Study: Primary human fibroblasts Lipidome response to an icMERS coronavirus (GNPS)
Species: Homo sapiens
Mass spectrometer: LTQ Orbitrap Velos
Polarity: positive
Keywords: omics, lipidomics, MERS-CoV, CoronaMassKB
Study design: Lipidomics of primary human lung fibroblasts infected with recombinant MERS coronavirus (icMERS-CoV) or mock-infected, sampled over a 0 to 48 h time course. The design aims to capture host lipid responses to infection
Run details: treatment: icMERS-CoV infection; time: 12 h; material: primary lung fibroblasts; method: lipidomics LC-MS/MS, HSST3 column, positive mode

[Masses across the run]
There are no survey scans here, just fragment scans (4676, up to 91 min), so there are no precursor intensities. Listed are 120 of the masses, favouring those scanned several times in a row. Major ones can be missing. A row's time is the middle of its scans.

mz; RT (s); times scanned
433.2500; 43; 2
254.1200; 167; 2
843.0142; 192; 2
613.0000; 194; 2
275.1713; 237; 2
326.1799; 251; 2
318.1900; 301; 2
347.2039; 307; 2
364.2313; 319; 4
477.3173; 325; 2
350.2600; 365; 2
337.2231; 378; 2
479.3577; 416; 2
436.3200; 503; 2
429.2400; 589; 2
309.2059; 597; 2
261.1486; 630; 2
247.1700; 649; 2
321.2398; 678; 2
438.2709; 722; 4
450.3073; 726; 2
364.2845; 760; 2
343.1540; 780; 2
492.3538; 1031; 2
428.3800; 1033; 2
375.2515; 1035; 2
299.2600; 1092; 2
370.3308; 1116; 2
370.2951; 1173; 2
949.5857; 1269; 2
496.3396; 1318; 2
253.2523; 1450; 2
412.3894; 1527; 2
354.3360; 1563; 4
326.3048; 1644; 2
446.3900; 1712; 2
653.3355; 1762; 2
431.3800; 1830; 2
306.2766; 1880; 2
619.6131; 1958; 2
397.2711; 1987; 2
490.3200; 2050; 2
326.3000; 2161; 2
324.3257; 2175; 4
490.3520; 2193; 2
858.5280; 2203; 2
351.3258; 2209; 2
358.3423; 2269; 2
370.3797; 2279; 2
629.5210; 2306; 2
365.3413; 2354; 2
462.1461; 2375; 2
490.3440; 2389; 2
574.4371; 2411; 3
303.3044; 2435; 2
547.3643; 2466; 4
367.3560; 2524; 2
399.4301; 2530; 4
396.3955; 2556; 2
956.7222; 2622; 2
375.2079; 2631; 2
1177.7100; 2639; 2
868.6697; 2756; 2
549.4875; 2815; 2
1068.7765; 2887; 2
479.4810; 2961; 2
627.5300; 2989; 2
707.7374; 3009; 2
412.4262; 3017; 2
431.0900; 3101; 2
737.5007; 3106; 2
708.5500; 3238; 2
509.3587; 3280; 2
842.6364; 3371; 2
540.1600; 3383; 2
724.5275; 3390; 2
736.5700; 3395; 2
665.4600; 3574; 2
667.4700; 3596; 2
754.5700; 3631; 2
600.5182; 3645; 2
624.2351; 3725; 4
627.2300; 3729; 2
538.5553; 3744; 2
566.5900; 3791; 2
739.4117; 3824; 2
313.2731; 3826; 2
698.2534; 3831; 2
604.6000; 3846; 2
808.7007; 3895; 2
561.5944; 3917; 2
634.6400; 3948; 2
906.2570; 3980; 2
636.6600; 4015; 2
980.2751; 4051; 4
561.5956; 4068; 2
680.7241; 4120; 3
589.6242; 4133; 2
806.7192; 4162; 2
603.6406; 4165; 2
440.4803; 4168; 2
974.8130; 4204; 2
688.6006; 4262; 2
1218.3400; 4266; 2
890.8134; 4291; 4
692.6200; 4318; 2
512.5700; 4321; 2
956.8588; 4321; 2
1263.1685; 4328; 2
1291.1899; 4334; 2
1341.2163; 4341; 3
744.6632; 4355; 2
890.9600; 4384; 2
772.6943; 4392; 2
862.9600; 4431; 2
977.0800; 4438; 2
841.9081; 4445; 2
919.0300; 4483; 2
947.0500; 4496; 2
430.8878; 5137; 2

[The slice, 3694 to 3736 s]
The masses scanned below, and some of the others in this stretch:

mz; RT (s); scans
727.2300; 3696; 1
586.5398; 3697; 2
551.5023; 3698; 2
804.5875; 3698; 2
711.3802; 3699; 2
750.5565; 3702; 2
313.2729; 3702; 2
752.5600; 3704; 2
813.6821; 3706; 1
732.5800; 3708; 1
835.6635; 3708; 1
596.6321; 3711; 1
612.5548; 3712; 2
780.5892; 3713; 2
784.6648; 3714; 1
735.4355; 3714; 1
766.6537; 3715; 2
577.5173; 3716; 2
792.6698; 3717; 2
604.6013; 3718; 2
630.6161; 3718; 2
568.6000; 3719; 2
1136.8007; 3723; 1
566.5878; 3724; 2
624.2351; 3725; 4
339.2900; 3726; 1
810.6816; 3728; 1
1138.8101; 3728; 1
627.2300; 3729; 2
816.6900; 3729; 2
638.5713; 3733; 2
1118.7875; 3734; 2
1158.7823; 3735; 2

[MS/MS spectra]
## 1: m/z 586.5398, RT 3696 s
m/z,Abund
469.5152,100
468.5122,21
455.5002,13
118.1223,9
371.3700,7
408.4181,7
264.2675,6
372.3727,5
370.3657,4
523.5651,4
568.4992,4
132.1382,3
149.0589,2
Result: Ion formula probably C35H72NO5+. This scan alone may not settle the call.

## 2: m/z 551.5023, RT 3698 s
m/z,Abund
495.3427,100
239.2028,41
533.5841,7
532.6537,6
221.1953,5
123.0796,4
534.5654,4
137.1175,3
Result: The ion is C35H67O4+. This scan alone may not settle the call.

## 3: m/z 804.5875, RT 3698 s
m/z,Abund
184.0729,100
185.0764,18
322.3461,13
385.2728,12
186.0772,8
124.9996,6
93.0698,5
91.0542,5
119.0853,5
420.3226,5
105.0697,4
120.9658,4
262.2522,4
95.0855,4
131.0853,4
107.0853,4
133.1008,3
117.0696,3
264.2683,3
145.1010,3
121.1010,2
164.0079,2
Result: The ion is C47H83NO7P+. Likely class: Glycerophospholipids.
Peak formulas, by exact mass: m/z 91.0542 C7H7+; m/z 93.0698 C7H9+; m/z 105.0697 C8H9+; m/z 119.0853 C9H11+; m/z 124.9996 C2H6O4P+; m/z 184.0729 C5H15NO4P+; m/z 262.2522 C18H32N+; m/z 322.3461 C22H44N+

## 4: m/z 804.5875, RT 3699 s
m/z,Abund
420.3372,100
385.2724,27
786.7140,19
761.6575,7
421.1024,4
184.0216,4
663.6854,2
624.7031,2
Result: The ion is C47H83NO7P+. Likely class: Glycerophospholipids. This scan alone may not settle the call.

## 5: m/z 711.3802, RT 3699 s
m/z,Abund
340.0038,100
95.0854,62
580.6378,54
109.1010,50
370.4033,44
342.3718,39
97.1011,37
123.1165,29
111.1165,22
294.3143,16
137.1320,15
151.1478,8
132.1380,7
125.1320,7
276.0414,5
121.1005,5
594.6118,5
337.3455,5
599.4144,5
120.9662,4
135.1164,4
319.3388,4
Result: By mass alone: 151.1478 C11H19+, 137.1320 C10H17+, 132.1380 C7H18NO+, 125.1320 C9H17+, 123.1165 C9H15+, 121.1005 C9H13+, 111.1165 C8H15+, 109.1010 C8H13+, 97.1011 C7H13+, 95.0854 C7H11+. No formula scored well. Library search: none.

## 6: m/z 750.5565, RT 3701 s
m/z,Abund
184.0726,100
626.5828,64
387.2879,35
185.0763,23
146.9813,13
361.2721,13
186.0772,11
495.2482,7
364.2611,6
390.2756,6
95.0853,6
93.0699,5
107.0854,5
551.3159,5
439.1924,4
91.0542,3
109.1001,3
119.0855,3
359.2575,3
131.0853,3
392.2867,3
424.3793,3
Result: By mass alone: 95.0853 C7H11+, 93.0699 C7H9+. No formula scored well. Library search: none.

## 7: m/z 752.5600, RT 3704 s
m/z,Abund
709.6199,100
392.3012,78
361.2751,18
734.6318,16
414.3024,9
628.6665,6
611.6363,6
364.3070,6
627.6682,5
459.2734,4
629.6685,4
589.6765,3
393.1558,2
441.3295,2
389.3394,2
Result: Ion formula probably C43H79NO7P+. Some main peaks are unassigned, so the spectrum may be mixed.

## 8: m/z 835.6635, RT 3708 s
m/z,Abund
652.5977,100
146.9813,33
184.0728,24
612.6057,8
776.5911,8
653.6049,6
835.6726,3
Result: Likely formula C47H93N2O6P ([M+Na]+, ion C47H93N2NaO6P+). Likely class: Sphingolipids.
Peak formulas, by exact mass: m/z 146.9813 C2H5NaO4P+; m/z 776.5911 C44H84NNaO6P+ loss of C3H9N; m/z 835.6726 C47H93N2NaO6P+ (precursor)

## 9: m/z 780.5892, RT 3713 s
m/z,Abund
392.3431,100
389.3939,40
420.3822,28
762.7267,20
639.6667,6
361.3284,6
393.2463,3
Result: Ion formula probably C45H83NO7P+. Likely class: Glycerophospholipids.
Peak formulas, by exact mass: m/z 361.3284 C21H45O4+; m/z 420.3822 C27H50NO2+

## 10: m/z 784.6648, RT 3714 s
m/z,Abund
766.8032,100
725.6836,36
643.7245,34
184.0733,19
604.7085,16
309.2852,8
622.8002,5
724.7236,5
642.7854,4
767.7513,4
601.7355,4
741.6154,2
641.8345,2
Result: Ion formula probably C46H90NO8+. Another ion of the same compound would help confirm this. Some main peaks are unassigned, so the spectrum may be mixed.

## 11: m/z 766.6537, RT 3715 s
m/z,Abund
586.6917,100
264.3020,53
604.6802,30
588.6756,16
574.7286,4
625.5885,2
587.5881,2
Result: The ion is C46H88NO7+. This scan alone may not settle the call. Some main peaks are unassigned, so the spectrum may be mixed.

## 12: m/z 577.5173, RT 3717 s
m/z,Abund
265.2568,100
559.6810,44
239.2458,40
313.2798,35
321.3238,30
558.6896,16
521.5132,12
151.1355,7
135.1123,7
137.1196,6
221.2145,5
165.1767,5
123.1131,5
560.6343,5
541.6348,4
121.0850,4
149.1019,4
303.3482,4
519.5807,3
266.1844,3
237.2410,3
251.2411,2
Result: Ion formula probably C37H69O4+.

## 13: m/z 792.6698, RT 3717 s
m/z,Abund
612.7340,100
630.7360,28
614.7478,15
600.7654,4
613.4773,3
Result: The ion is C48H90NO7+. This scan alone may not settle the call. Some main peaks are unassigned, so the spectrum may be mixed.

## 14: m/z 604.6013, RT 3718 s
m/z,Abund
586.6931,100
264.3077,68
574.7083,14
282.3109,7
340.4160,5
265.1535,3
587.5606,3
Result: The ion is C40H78NO2+. This scan alone may not settle the call. Some main peaks are unassigned, so the spectrum may be mixed.

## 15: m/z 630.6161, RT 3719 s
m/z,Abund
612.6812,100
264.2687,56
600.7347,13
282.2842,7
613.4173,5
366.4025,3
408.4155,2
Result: ceramide; Cer 18:1;O2/24:1; C42H81NO3; [M+H-H2O]+.
Peak formulas, by exact mass: m/z 264.2687 C18H34N+

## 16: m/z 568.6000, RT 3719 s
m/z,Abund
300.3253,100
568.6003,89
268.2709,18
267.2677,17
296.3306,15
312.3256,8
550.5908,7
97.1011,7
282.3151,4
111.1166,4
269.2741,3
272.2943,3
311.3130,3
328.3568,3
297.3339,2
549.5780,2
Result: Ion formula probably C37H78NO2+. This scan alone may not settle the call.
Peak formulas, by exact mass: m/z 97.1011 C7H13+; m/z 111.1166 C8H15+; m/z 267.2677 C18H35O+; m/z 282.3151 C19H40N+; m/z 296.3306 C20H42N+; m/z 300.3253 C19H42NO+; m/z 312.3256 C20H42NO+; m/z 550.5908 C37H76NO+ loss of H2O; m/z 568.6003 C37H78NO2+ (precursor)

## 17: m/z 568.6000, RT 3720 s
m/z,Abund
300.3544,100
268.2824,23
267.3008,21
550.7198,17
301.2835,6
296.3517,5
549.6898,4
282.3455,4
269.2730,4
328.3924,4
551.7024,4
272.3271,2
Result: Ion formula probably C37H78NO2+. This scan alone may not settle the call.

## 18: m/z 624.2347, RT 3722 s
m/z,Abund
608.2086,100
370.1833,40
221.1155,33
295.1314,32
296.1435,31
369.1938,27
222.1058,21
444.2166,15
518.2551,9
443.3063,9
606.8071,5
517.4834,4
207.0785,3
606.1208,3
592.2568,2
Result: Likely siloxane background ion. This scan alone may not settle the call.

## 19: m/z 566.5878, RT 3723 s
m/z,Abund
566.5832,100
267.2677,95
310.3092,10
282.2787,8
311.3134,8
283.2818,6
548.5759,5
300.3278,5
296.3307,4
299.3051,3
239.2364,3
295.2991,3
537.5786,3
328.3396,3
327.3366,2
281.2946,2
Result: Formula candidates: C37H76NO2+ 0.85. If right, neutral C37H75NO2, [M+H]+. If C37H76NO2+: fragment formulas: 548.5759 C37H74NO+, 310.3092 C20H40NO+, 296.3307 C20H42N+, 282.2787 C18H36NO+, 267.2677 C18H35O+. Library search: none.

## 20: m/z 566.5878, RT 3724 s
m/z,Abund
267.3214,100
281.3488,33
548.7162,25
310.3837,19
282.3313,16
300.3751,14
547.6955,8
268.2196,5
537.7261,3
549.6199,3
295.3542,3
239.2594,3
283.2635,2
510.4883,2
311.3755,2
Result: Ion formula probably C37H76NO2+.

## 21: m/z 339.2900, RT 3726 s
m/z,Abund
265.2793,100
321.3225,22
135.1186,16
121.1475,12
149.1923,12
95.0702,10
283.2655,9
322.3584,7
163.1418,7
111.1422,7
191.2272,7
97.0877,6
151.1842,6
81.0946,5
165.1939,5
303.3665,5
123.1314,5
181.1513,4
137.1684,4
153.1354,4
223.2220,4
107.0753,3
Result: The ion is C21H39O3+. This scan alone may not settle the call. Some main peaks are unassigned, so the spectrum may be mixed.

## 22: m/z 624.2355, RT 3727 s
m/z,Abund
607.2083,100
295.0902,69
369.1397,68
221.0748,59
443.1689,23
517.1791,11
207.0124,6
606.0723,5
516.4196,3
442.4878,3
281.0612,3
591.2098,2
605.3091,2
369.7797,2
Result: Likely siloxane background ion. This scan alone may not settle the call.

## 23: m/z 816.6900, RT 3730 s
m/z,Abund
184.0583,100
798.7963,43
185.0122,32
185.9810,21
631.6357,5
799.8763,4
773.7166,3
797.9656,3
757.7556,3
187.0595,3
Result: Ion formula probably C46H95N3O6P+. This scan alone may not settle the call. Some main peaks are unassigned, so the spectrum may be mixed.

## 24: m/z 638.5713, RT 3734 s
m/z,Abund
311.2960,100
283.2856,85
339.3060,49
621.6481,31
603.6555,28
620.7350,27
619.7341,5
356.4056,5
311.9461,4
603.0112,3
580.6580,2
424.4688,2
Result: The ion is C39H76NO5+. This scan alone may not settle the call.
Peak formulas, by exact mass: m/z 311.2960 C20H39O2+; m/z 339.3060 C25H39+

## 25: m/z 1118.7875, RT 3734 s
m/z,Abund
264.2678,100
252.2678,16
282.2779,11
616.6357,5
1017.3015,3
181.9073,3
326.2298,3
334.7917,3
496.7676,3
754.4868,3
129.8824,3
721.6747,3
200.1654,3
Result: [M+H-H2O]+ of C60H113NO18; a weak lead is CCCCCCCCCCCCCC=CC(O)C(COC1OC(CO)C(OC2OC(CO)C(OC3OC(CO)C(O)C(O)C3O)C(O)C2O)C(O)C1O)NC(=O)CCCCCCCCCCCCCCCCCCCCCCC or something close to it.
Chance of each structure for C60H113NO18 [M+H-H2O]+: 13% CCCCCCCCCCCCCC=CC(O)C(COC1OC(CO)C(OC2OC(CO)C(OC3OC(CO)C(O)C(O)C3O)C(O)C2O)C(O)C1O)NC(=O)CCCCCCCCCCCCCCCCCCCCCCC; 7% CCCCCCCCCCCCCC=CC(O)C(COC1OC(CO)C(O)C(OC2OC(CO)C(O)C(O)C2O)C1OC1OC(CO)C(O)C(O)C1O)NC(=O)CCCCCCCCCCCCCCCCCCCCCCC; 6% CCCCCCCCCCCCCC=CC(O)C(COC1OC(COC2OC(CO)C(OC3OC(CO)C(O)C(O)C3O)C(O)C2O)C(O)C(O)C1O)NC(=O)CCCCCCCCCCCCCCCCCCCCCCC; 6% iGb3Cer d18:1/24:0, CCCCCCCCCCCCCC=CC(O)C(COC1OC(CO)C(OC2OC(CO)C(O)C(OC3OC(CO)C(O)C(O)C3O)C2O)C(O)C1O)NC(=O)CCCCCCCCCCCCCCCCCCCCCCC; 68% other
Peak formulas, by exact mass: m/z 252.2678 C17H34N+; m/z 264.2678 C18H34N+; m/z 282.2779 C18H36NO+; m/z 616.6357 C42H82NO+

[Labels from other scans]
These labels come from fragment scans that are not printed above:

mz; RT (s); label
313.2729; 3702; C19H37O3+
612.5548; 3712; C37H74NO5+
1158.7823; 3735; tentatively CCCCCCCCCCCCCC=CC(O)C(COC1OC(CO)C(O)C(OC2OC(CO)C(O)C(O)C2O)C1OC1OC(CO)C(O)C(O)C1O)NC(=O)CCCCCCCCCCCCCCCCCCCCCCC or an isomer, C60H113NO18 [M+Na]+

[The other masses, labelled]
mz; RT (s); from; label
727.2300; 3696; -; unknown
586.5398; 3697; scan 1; tentatively C35H72NO5+
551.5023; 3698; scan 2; probably C35H67O4+
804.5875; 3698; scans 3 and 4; C47H83NO7P+
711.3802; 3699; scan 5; unknown
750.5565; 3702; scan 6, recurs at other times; unknown (perhaps background, or a peak's tail)
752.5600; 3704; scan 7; tentatively C43H79NO7P+ (the spectrum may be mixed)
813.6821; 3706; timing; probably [M+H]+ of the molecule that gives 835.6635 (C47H93N2O6P)
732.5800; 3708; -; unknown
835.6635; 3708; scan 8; probably C47H93N2O6P [M+Na]+
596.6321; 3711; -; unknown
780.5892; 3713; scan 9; tentatively C45H83NO7P+
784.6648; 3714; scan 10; tentatively C46H90NO8+ (the spectrum may be mixed)
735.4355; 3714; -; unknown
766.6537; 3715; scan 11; probably C46H88NO7+ (the spectrum may be mixed)
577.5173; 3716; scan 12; tentatively C37H69O4+
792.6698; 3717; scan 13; probably C48H90NO7+ (the spectrum may be mixed)
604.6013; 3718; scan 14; probably C40H78NO2+ (the spectrum may be mixed)
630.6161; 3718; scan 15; Cer 18:1;O2/24:1, C42H81NO3 [M+H-H2O]+
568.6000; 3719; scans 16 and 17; tentatively C37H78NO2+
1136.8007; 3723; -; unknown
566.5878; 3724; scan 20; tentatively C37H76NO2+
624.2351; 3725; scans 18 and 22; probably a siloxane background ion
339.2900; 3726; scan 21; probably C21H39O3+ (the spectrum may be mixed)
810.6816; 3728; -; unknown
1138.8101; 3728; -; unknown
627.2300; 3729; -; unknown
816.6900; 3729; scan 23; tentatively C46H95N3O6P+ (the spectrum may be mixed)
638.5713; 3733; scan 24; probably C39H76NO5+
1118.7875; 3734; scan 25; tentatively CCCCCCCCCCCCCC=CC(O)C(COC1OC(CO)C(OC2OC(CO)C(OC3OC(CO)C(O)C(O)C3O)C(O)C2O)C(O)C1O)NC(=O)CCCCCCCCCCCCCCCCCCCCCCC or an isomer, C60H113NO18 [M+H-H2O]+

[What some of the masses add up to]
- At 3708 s, 2 masses probably come from one molecule, C47H93N2O6P: 835.6635 [M+Na]+ and 813.6821 [M+H]+.